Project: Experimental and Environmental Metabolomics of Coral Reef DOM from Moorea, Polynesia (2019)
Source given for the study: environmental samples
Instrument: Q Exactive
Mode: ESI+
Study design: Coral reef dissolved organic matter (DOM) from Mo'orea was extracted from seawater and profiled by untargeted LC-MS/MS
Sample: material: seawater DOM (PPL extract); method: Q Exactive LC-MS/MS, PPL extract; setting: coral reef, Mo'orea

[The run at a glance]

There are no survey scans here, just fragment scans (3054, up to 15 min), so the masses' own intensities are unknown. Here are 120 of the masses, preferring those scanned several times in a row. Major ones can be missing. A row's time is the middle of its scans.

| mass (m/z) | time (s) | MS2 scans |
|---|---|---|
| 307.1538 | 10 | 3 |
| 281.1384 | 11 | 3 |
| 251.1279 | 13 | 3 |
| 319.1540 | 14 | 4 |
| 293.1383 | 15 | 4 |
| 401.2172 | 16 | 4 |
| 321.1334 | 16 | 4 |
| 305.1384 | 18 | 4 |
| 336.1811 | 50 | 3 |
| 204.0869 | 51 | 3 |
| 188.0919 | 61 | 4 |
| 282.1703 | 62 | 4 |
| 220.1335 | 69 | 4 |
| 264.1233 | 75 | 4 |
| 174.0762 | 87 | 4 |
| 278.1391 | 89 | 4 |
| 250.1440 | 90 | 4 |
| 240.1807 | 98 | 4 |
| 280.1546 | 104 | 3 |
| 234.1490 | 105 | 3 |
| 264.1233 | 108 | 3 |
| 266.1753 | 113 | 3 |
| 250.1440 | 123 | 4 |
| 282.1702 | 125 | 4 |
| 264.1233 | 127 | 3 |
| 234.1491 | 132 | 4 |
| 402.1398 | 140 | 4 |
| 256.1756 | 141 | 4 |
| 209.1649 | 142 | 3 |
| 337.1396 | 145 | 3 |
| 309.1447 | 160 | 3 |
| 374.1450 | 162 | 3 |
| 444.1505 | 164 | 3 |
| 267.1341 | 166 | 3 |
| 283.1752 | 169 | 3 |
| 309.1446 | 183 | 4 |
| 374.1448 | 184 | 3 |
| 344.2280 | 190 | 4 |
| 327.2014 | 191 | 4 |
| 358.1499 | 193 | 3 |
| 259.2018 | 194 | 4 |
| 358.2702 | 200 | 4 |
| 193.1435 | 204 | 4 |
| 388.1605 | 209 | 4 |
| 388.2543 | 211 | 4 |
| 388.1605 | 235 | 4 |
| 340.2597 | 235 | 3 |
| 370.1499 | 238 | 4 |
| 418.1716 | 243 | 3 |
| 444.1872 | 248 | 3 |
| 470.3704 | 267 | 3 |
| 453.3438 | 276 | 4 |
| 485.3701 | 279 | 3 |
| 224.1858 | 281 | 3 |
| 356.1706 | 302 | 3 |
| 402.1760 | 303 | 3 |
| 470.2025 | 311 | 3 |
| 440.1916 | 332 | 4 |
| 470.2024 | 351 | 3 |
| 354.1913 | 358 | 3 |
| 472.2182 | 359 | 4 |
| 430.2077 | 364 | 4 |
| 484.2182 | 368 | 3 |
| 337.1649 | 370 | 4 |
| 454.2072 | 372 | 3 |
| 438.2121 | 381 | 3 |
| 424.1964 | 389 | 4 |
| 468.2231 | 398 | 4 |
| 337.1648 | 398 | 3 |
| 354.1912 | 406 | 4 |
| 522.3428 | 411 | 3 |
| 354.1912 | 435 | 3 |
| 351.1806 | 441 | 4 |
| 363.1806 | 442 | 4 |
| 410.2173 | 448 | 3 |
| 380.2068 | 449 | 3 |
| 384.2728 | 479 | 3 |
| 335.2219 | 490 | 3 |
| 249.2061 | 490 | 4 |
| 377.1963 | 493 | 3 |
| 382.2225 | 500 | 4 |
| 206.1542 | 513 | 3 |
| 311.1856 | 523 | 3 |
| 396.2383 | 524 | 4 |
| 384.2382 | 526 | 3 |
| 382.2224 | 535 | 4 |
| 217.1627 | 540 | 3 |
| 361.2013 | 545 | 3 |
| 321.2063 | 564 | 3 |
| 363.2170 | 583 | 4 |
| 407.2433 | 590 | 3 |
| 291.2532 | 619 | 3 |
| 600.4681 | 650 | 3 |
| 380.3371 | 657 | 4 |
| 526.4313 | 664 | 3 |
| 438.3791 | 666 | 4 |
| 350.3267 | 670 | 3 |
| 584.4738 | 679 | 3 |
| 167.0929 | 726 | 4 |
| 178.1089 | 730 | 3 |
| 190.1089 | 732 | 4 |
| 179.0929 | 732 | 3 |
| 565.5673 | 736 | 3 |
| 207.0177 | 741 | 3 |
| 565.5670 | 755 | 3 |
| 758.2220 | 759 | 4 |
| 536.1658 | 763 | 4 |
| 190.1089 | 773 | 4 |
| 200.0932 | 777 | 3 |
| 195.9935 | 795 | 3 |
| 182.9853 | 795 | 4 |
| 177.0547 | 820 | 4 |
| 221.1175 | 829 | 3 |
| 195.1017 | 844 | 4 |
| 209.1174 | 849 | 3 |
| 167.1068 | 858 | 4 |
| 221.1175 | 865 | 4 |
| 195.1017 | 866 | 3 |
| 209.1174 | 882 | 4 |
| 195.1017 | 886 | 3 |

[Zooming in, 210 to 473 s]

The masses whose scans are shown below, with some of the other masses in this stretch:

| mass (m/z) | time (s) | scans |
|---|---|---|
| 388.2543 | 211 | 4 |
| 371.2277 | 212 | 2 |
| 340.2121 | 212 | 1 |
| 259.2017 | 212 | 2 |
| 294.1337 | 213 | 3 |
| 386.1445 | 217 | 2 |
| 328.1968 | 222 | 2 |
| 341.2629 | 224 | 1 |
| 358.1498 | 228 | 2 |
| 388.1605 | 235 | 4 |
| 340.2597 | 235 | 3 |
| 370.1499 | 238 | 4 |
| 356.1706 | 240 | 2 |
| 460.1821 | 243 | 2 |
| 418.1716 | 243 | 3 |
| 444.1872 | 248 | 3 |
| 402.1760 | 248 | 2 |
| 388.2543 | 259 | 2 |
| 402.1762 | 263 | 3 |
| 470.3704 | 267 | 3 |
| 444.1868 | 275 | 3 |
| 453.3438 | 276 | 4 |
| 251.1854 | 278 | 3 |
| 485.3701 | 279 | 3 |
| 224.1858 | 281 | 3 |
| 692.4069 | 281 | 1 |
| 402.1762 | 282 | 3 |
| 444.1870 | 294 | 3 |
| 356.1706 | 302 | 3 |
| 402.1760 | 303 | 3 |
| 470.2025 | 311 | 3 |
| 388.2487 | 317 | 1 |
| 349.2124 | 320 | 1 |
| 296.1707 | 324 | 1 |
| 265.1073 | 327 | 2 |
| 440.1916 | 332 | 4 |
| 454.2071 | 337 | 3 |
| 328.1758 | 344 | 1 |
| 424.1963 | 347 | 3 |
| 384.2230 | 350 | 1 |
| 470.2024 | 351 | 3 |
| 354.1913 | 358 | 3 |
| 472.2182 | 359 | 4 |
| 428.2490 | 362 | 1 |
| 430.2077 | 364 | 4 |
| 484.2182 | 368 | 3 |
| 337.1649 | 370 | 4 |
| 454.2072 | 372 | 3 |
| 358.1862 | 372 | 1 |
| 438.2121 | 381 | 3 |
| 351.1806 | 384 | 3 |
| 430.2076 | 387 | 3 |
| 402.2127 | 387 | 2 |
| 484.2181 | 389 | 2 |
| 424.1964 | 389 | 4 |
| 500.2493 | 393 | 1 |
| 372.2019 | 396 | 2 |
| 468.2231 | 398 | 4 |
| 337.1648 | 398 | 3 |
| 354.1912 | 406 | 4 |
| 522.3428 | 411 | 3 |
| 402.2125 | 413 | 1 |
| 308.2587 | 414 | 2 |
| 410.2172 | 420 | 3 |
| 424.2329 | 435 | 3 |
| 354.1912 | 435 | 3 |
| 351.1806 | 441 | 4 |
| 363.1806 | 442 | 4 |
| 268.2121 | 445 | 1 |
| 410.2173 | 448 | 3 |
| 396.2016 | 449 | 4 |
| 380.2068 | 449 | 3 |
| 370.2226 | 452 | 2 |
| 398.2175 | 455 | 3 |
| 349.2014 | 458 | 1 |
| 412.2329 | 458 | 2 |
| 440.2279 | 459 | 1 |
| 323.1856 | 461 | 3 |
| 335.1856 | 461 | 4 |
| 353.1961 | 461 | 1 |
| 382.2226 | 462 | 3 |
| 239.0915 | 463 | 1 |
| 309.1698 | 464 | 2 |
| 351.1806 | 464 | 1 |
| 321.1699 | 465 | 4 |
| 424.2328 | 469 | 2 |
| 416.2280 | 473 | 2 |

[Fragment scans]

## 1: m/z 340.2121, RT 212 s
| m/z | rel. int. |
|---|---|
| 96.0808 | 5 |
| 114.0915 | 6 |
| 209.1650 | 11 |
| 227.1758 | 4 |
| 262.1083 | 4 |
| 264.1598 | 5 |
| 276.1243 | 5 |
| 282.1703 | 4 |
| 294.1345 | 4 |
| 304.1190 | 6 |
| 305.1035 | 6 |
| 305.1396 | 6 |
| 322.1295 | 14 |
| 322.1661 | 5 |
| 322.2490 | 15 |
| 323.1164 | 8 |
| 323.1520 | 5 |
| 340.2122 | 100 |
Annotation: Fragments with one fitting formula: 114.0915 C6H12NO+, 96.0808 C6H10N+. Formula: undetermined. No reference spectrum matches.

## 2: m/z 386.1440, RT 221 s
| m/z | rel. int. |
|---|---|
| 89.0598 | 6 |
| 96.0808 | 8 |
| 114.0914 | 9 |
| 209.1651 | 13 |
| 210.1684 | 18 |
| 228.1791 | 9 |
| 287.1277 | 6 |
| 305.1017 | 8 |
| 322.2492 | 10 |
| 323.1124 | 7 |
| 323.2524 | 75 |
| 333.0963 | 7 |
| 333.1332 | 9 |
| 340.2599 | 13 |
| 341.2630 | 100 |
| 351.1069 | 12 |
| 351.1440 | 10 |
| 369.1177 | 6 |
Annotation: Mass differences fit H2O + NH3 to 351.1069. Fragment formulas: 369.1177 C17H21O9+, 351.1069 C17H19O8+, 333.0963 C17H17O7+, 323.1124 C16H19O7+, 305.1017 C16H17O6+, 89.0598 C4H9O2+. C17H24NO9+; most likely C17H20O9 as [M+NH4]+. No structure assigned. Some main peaks are unassigned, so the spectrum may be mixed.

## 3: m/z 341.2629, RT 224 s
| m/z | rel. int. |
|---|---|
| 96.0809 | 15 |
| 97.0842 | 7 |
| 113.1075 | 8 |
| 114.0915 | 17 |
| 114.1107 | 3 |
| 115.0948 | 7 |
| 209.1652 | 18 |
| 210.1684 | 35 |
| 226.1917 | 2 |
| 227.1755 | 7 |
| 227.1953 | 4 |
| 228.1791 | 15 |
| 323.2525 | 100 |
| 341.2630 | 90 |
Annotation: Mass differences fit H2O to 323.2525. Ion formula probably C18H34N3O3+. What was isolated is the M+1 isotope of that ion.

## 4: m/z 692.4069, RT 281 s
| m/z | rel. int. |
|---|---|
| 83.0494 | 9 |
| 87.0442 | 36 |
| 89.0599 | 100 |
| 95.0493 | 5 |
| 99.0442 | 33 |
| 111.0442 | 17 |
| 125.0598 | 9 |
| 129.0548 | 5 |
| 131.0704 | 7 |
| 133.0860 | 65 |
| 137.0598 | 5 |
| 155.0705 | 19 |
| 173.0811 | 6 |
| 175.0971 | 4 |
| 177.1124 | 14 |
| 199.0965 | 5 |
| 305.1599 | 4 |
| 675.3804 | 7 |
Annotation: C30H62NO16+; most likely C30H58O16 as [M+NH4]+. No structure assigned.

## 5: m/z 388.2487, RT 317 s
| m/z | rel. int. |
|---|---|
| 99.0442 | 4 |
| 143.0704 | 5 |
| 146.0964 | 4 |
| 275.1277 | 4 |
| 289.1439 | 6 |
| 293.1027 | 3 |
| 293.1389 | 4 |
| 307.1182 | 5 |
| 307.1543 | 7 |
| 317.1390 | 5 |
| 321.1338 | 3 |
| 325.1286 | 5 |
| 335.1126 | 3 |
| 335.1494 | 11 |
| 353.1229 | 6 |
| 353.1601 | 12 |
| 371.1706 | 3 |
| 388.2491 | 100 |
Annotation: Fragments with one fitting formula: 146.0964 C10H12N+, 143.0704 C7H11O3+, 99.0442 C5H7O2+. Formula: undetermined. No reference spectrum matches.

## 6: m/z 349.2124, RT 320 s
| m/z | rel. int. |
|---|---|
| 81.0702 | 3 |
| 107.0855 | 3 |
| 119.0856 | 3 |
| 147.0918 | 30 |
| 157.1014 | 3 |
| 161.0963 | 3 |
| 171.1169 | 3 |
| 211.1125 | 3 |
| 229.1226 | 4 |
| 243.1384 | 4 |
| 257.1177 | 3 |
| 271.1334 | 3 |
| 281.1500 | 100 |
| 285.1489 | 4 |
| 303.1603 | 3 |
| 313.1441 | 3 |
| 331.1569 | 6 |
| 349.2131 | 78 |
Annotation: Mass differences fit C5H8 to 281.1500. Assigned product ions: 281.1500 C14H21N2O4+, 147.0918 C9H11N2+. Ion formula probably C19H29N2O4+.

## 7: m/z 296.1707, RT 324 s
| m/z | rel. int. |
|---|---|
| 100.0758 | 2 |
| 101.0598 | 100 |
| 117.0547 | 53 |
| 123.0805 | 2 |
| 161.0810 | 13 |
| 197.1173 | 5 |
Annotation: Fragment formulas: 117.0547 C5H9O3+, 101.0598 C5H9O2+. Composition C12H26NO7+; not identified further.

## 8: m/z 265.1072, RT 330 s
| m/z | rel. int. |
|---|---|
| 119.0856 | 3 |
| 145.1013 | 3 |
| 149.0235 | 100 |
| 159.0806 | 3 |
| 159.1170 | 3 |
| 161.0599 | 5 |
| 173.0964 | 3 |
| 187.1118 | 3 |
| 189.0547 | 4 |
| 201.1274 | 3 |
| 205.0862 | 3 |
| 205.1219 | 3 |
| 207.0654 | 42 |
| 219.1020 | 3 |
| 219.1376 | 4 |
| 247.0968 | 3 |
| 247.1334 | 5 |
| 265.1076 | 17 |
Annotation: Composition C14H17O5+; not identified further.

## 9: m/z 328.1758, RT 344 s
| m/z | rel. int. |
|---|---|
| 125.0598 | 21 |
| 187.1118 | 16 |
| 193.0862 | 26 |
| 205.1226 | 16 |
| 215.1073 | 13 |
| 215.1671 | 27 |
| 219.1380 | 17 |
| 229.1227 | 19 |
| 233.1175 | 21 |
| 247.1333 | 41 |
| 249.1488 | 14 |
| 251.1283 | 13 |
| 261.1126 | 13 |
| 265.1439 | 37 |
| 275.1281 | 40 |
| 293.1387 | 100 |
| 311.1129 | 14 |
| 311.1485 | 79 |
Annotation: Fragments: 311.1485 C16H23O6+, 293.1387 C16H21O5+, 275.1281 C16H19O4+, 265.1439 C15H21O4+, 247.1333 C15H19O3+, 193.0862 C11H13O3+. Composition C16H26NO6+; not identified further.

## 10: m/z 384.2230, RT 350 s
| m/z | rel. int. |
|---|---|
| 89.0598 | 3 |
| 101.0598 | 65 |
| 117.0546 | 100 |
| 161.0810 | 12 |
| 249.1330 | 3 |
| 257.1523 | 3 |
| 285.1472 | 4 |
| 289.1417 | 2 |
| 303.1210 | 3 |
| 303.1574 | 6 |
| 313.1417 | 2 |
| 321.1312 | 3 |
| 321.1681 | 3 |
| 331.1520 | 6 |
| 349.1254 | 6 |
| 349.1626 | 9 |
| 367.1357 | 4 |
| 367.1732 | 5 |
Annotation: Ion formula probably C16H34NO9+. This spectrum alone may not be enough to confirm it.

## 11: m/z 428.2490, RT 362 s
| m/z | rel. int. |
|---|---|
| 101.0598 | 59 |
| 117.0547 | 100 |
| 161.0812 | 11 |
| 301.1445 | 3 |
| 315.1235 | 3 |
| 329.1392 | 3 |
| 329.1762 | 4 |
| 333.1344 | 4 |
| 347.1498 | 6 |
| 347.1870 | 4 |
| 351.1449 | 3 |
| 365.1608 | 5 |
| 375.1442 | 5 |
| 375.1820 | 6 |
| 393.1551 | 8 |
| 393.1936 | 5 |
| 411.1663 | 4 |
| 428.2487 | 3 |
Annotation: Fragments with one fitting formula: 161.0812 C7H13O4+, 117.0547 C5H9O3+, 101.0598 C5H9O2+. Formula candidates: C18H38NO10+ 0.12. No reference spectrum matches.

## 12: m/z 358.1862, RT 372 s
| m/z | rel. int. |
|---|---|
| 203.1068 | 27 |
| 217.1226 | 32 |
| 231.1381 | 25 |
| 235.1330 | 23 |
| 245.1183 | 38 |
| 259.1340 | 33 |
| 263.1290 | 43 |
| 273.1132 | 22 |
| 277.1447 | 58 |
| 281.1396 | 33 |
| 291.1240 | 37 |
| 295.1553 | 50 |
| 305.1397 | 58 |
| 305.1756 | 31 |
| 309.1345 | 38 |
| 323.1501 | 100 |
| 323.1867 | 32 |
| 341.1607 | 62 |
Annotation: Peaks explained: 341.1607 C17H25O7+, 323.1501 C17H23O6+, 277.1447 C16H21O4+. C17H28NO7+; most likely C17H24O7 as [M+NH4]+. No structure assigned.
Candidates for C17H24O7 [M+NH4]+, with the chance of each: COC(=O)CC1C(=O)OC2OC3(C)CCC4C(C)CCC1C24OO3: 0.14 | not listed: 0.86

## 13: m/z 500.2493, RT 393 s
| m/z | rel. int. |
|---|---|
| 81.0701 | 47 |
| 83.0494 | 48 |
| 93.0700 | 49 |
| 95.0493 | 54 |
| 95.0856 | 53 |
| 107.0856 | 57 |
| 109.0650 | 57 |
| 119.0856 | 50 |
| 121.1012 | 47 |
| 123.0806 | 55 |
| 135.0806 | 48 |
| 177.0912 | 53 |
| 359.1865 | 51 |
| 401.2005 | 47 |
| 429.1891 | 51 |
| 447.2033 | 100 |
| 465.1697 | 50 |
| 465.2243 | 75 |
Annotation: C24H38NO10+; most likely C24H34O10 as [M+NH4]+. No structure assigned.

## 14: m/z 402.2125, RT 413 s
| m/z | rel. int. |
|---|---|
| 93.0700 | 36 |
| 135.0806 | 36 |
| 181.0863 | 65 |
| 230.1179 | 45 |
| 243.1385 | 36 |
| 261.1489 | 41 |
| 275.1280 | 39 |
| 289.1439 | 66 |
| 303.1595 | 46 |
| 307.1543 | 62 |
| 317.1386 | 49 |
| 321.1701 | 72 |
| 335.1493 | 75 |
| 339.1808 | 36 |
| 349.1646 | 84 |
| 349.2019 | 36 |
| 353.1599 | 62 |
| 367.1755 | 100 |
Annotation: Peaks explained: 367.1755 C19H27O7+, 349.1646 C19H25O6+, 335.1493 C18H23O6+, 321.1701 C18H25O5+, 289.1439 C17H21O4+, 181.0863 C10H13O3+. Composition C19H32NO8+; not identified further.

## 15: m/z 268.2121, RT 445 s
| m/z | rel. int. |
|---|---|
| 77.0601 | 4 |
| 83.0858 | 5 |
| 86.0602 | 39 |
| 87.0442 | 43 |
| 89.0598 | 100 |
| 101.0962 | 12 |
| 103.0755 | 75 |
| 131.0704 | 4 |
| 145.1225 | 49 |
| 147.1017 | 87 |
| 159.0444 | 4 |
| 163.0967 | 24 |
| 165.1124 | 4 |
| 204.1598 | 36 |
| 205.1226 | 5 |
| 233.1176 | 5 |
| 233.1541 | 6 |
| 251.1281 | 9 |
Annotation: Peaks explained: 147.1017 C7H15O3+, 145.1225 C8H17O2+, 103.0755 C5H11O2+, 89.0598 C4H9O2+. Composition C12H30NO5+; not identified further. Likely class: Organooxygen compounds.

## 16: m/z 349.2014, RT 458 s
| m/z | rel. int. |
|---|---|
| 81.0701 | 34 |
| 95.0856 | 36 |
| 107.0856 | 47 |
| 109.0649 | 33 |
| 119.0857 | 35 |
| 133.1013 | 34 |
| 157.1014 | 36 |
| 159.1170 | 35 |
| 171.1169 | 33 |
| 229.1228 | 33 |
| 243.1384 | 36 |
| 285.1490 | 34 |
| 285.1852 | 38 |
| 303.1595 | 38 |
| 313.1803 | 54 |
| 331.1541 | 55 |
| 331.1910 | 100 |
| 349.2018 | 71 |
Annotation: Mass differences fit H2O to 331.1910, 2 H2O to 313.1803, C2H6O to 303.1595, CH2O2 + H2O to 285.1852. C20H29O5+; most likely C20H28O5 as [M+H]+. No structure assigned.

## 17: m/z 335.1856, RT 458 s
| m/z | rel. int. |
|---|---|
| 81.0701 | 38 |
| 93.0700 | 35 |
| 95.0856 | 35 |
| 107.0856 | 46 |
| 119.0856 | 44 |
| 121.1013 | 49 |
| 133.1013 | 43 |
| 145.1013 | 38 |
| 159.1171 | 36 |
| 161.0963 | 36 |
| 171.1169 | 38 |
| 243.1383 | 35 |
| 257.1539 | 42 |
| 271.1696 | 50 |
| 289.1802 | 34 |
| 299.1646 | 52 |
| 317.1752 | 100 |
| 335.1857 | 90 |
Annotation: Assigned product ions: 317.1752 C19H25O4+, 299.1646 C19H23O3+, 271.1696 C18H23O2+, 121.1013 C9H13+, 119.0856 C9H11+, 107.0856 C8H11+. Composition C19H27O5+; not identified further.

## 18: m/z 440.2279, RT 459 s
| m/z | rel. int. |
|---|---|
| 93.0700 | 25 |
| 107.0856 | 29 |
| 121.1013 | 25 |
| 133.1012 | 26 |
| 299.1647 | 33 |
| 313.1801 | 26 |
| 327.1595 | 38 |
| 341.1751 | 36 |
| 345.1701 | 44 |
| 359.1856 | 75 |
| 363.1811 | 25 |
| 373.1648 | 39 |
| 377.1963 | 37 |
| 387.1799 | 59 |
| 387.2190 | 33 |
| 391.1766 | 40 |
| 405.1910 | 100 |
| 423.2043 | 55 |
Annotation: Fragment formulas: 405.1910 C22H29O7+, 359.1856 C21H27O5+. C22H34NO8+; most likely C22H30O8 as [M+NH4]+. No structure assigned.

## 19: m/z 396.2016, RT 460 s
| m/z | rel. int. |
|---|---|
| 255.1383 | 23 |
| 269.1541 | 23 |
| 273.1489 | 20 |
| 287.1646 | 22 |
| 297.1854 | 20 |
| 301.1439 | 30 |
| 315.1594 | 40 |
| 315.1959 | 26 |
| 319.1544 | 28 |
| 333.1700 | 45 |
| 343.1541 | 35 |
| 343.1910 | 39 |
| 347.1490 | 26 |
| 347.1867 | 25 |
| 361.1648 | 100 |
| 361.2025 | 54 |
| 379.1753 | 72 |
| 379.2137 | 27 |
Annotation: C20H30NO7+; most likely C20H26O7 as [M+NH4]+. No structure assigned.

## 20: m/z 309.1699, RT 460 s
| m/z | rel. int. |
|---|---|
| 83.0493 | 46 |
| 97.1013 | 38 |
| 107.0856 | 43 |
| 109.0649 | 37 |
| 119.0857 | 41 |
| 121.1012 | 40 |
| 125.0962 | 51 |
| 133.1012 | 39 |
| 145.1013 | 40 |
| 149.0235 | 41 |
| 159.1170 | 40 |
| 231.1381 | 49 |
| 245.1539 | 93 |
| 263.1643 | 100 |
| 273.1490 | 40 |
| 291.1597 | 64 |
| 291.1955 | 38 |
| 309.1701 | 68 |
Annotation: Peaks explained: 291.1597 C17H23O4+, 263.1643 C16H23O3+, 245.1539 C16H21O2+, 231.1381 C15H19O2+, 125.0962 C8H13O+, 83.0493 C5H7O+. Composition C17H25O5+; not identified further.

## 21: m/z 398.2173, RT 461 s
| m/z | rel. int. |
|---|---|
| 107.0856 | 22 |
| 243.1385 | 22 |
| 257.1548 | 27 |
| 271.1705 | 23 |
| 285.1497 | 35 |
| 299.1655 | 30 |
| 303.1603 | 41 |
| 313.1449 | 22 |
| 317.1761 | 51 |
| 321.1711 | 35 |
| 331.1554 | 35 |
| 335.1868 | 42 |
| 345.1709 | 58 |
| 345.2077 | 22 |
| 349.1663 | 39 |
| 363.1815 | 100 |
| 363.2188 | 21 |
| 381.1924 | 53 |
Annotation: Fragment formulas: 381.1924 C20H29O7+, 363.1815 C20H27O6+, 345.1709 C20H25O5+, 317.1761 C19H25O4+. C20H32NO7+; most likely C20H28O7 as [M+NH4]+. No structure assigned.

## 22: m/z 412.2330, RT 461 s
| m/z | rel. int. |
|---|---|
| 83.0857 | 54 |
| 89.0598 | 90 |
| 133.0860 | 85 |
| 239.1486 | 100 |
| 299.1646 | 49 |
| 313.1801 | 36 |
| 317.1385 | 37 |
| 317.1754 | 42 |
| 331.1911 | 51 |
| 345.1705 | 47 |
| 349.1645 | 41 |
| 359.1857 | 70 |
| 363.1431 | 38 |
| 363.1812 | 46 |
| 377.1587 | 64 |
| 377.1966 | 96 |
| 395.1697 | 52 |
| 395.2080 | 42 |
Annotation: Assigned product ions: 377.1966 C21H29O6+, 359.1857 C21H27O5+, 239.1486 C10H23O6+, 133.0860 C6H13O3+, 89.0598 C4H9O2+, 83.0857 C6H11+. C21H34NO7+; most likely C21H30O7 as [M+NH4]+. No structure assigned.

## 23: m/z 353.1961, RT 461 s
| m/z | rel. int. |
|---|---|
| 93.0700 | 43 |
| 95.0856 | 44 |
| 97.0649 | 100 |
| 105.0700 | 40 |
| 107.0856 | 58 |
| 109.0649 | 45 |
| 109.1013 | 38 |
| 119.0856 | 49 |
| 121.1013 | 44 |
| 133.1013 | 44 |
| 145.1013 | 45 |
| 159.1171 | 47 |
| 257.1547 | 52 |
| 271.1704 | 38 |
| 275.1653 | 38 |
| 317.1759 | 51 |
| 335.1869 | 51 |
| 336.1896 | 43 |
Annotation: Assigned product ions: 335.1869 C19H27O5+, 317.1759 C19H25O4+, 257.1547 C17H21O2+, 119.0856 C9H11+, 107.0856 C8H11+, 97.0649 C6H9O+. Composition C19H29O6+; not identified further.

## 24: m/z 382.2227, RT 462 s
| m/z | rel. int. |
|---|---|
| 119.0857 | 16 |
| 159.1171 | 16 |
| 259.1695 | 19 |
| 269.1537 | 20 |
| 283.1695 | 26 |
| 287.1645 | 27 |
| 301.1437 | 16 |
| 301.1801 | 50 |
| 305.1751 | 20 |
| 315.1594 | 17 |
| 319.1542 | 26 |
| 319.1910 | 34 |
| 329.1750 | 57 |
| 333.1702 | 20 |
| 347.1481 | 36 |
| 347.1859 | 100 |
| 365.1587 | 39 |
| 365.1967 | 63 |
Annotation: Peaks explained: 365.1967 C20H29O6+, 347.1859 C20H27O5+, 329.1750 C20H25O4+, 301.1801 C19H25O3+. C20H32NO6+; most likely C20H28O6 as [M+NH4]+. No structure assigned.

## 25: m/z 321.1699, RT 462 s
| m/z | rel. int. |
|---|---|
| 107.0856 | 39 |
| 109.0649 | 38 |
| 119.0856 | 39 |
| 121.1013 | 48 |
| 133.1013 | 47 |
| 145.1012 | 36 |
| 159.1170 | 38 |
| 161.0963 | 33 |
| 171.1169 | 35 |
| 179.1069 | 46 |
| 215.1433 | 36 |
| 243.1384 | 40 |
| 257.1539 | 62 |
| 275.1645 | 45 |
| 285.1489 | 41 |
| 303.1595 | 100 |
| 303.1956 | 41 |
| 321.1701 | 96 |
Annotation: Peaks explained: 303.1595 C18H23O4+, 257.1539 C17H21O2+, 121.1013 C9H13+. Composition C18H25O5+; not identified further.

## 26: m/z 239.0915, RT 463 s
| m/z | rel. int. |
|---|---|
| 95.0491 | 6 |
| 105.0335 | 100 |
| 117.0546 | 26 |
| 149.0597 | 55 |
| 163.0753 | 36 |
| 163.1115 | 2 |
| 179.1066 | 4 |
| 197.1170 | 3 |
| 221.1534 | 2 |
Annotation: C12H15O5+; most likely C12H14O5 as [M+H]+. No structure assigned. Likely class: Benzene and substituted derivatives.

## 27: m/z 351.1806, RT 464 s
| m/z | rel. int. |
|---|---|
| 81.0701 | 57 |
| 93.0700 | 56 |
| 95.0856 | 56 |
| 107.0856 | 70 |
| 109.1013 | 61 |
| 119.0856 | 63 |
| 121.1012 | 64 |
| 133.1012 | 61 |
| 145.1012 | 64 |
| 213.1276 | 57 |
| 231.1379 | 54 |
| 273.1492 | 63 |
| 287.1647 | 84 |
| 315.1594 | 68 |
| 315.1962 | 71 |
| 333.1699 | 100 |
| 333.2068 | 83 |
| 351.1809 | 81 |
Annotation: Mass differences fit H2O to 333.1699, 2 H2O to 315.1594, CH2O2 + H2O to 287.1647. C19H27O6+; most likely C19H26O6 as [M+H]+. No structure assigned.

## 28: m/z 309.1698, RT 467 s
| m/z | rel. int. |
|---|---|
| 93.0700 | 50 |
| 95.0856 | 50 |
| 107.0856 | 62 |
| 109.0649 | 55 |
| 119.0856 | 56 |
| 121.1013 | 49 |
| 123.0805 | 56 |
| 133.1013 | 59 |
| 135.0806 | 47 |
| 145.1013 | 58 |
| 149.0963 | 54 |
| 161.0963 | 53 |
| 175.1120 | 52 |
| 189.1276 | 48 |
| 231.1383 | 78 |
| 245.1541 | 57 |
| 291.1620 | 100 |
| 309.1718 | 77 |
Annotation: Mass differences fit CH2O2 + H2O to 245.1541. Fragments: 231.1383 C15H19O2+, 145.1013 C11H13+, 133.1013 C10H13+, 107.0856 C8H11+. Composition C17H25O5+; not identified further.

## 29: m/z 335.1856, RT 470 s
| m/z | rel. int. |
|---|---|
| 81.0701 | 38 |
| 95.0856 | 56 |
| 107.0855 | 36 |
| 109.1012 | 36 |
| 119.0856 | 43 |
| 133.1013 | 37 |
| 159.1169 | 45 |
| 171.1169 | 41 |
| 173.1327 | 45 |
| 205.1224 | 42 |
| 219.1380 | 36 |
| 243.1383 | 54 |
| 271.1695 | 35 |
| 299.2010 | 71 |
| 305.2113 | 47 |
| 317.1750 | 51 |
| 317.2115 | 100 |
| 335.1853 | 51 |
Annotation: Mass differences fit H2O to 317.1750, CH2O2 + H2O to 271.1695, C6H10O5 to 173.1327. Composition C19H27O5+; not identified further.

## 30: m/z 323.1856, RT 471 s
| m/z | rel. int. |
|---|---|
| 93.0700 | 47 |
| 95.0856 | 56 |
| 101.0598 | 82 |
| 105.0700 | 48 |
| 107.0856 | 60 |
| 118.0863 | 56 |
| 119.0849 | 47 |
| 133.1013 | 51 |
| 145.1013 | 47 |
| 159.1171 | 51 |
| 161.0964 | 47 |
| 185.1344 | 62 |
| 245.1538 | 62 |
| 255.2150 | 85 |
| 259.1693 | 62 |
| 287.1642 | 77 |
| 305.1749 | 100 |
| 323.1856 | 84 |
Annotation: Mass differences fit H2O to 305.1749, 2 H2O to 287.1642, CH2O2 + H2O to 259.1693. C18H27O5+; most likely C18H26O5 as [M+H]+. No structure assigned.

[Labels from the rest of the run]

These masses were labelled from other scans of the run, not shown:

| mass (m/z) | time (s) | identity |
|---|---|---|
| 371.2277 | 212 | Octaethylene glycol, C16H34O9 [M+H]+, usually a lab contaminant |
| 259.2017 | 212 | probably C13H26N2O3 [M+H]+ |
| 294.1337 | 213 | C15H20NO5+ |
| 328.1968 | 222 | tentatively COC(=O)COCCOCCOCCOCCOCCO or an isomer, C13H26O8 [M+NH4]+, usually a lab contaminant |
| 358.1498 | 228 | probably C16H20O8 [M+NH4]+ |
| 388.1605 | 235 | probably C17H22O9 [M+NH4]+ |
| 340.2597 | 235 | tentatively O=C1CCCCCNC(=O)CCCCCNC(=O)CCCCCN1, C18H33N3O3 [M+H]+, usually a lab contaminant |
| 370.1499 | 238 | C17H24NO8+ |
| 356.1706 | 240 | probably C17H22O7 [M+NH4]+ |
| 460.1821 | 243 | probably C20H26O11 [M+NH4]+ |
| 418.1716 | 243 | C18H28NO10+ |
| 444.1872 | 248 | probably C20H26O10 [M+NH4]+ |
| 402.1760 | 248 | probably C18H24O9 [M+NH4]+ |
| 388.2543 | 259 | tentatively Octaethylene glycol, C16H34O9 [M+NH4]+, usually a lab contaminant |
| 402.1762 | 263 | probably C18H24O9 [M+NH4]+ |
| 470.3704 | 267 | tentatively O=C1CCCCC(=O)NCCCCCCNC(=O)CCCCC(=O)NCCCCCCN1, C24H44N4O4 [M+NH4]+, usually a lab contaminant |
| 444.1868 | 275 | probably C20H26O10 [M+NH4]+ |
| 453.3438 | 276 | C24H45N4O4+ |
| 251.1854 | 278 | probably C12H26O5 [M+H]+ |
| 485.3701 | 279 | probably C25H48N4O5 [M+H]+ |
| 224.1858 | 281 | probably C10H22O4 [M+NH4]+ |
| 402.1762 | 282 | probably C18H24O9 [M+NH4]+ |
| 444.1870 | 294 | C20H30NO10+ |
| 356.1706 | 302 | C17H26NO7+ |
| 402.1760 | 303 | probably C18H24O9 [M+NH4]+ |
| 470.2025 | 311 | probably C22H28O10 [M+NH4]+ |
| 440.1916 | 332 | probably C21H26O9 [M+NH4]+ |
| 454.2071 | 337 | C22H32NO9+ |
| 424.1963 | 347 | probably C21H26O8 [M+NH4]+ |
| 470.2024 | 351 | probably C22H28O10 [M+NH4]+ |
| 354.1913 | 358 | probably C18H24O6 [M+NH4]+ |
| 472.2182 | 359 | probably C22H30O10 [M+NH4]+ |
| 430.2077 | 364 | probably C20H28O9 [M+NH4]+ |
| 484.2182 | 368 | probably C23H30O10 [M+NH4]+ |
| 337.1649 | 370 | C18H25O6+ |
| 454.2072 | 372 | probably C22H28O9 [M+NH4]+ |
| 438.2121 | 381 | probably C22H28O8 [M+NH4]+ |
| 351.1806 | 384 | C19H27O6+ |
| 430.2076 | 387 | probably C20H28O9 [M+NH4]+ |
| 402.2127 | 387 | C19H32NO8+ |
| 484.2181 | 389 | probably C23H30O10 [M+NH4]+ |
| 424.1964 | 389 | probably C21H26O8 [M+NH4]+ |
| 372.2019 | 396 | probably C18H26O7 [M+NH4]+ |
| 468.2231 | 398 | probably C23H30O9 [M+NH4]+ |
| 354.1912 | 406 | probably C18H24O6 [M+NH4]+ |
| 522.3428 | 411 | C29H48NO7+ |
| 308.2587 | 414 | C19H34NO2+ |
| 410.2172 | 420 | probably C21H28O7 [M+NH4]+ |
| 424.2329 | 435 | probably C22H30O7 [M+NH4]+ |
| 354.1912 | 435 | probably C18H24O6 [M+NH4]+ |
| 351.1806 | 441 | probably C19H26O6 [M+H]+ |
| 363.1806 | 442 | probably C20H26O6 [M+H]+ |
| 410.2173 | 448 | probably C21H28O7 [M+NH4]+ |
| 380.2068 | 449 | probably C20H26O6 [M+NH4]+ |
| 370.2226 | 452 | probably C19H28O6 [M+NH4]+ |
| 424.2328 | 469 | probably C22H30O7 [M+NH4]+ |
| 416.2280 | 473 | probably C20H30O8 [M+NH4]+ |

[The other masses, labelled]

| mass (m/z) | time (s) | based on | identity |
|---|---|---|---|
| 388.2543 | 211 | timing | probably [M+NH4]+ of the molecule that gives 371.2277 (Octaethylene glycol), usually a lab contaminant |
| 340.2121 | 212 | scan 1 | unknown |
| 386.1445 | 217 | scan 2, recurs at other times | probably C17H20O9 [M+NH4]+ (the spectrum may be mixed) (perhaps background, or a peak's tail) |
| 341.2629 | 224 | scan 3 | perhaps an isotope peak of C18H34N3O3+ |
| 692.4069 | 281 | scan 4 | probably C30H58O16 [M+NH4]+, in a PEG-type series, so probably a contaminant |
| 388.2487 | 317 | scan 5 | unknown |
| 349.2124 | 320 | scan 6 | tentatively C19H29N2O4+ |
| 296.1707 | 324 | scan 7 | C12H26NO7+ |
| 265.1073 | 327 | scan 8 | C14H17O5+ |
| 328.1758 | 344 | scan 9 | C16H26NO6+ |
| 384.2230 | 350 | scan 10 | tentatively C16H34NO9+ |
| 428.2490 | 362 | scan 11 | unknown |
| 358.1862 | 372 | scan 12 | probably C17H24O7 [M+NH4]+ |
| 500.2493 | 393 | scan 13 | probably C24H34O10 [M+NH4]+ |
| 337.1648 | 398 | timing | probably [M+H-H2O]+ of the molecule that gives 372.2019 (C18H26O7) |
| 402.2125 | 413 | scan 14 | C19H32NO8+ |
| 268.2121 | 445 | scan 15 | C12H30NO5+ |
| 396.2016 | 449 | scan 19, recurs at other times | probably C20H26O7 [M+NH4]+ (perhaps background, or a peak's tail) |
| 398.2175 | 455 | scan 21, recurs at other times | probably C20H28O7 [M+NH4]+ (perhaps background, or a peak's tail) |
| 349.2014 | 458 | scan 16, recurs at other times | probably C20H28O5 [M+H]+ (perhaps background, or a peak's tail) |
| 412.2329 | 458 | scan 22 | probably C21H30O7 [M+NH4]+ |
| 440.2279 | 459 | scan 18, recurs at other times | probably C22H30O8 [M+NH4]+ (perhaps background, or a peak's tail) |
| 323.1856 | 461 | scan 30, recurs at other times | probably C18H26O5 [M+H]+ (perhaps background, or a peak's tail) |
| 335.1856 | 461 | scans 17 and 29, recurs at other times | C19H27O5+ (perhaps background, or a peak's tail) |
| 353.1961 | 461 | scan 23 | C19H29O6+ |
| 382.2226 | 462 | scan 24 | probably C20H28O6 [M+NH4]+ |
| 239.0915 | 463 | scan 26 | probably C12H14O5 [M+H]+ |
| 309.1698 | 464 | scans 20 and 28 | C17H25O5+ |
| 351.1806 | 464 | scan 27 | probably C19H26O6 [M+H]+ |
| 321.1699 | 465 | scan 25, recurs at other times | C18H25O5+ (perhaps background, or a peak's tail) |

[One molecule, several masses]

- At 212 s, 2 masses probably come from one molecule, Octaethylene glycol (C16H34O9), usually a lab contaminant: 371.2277 [M+H]+ and 388.2543 [M+NH4]+.
- At 396 s, 2 masses probably come from one molecule, C18H26O7: 372.2019 [M+NH4]+ and 337.1648 [M+H-H2O]+.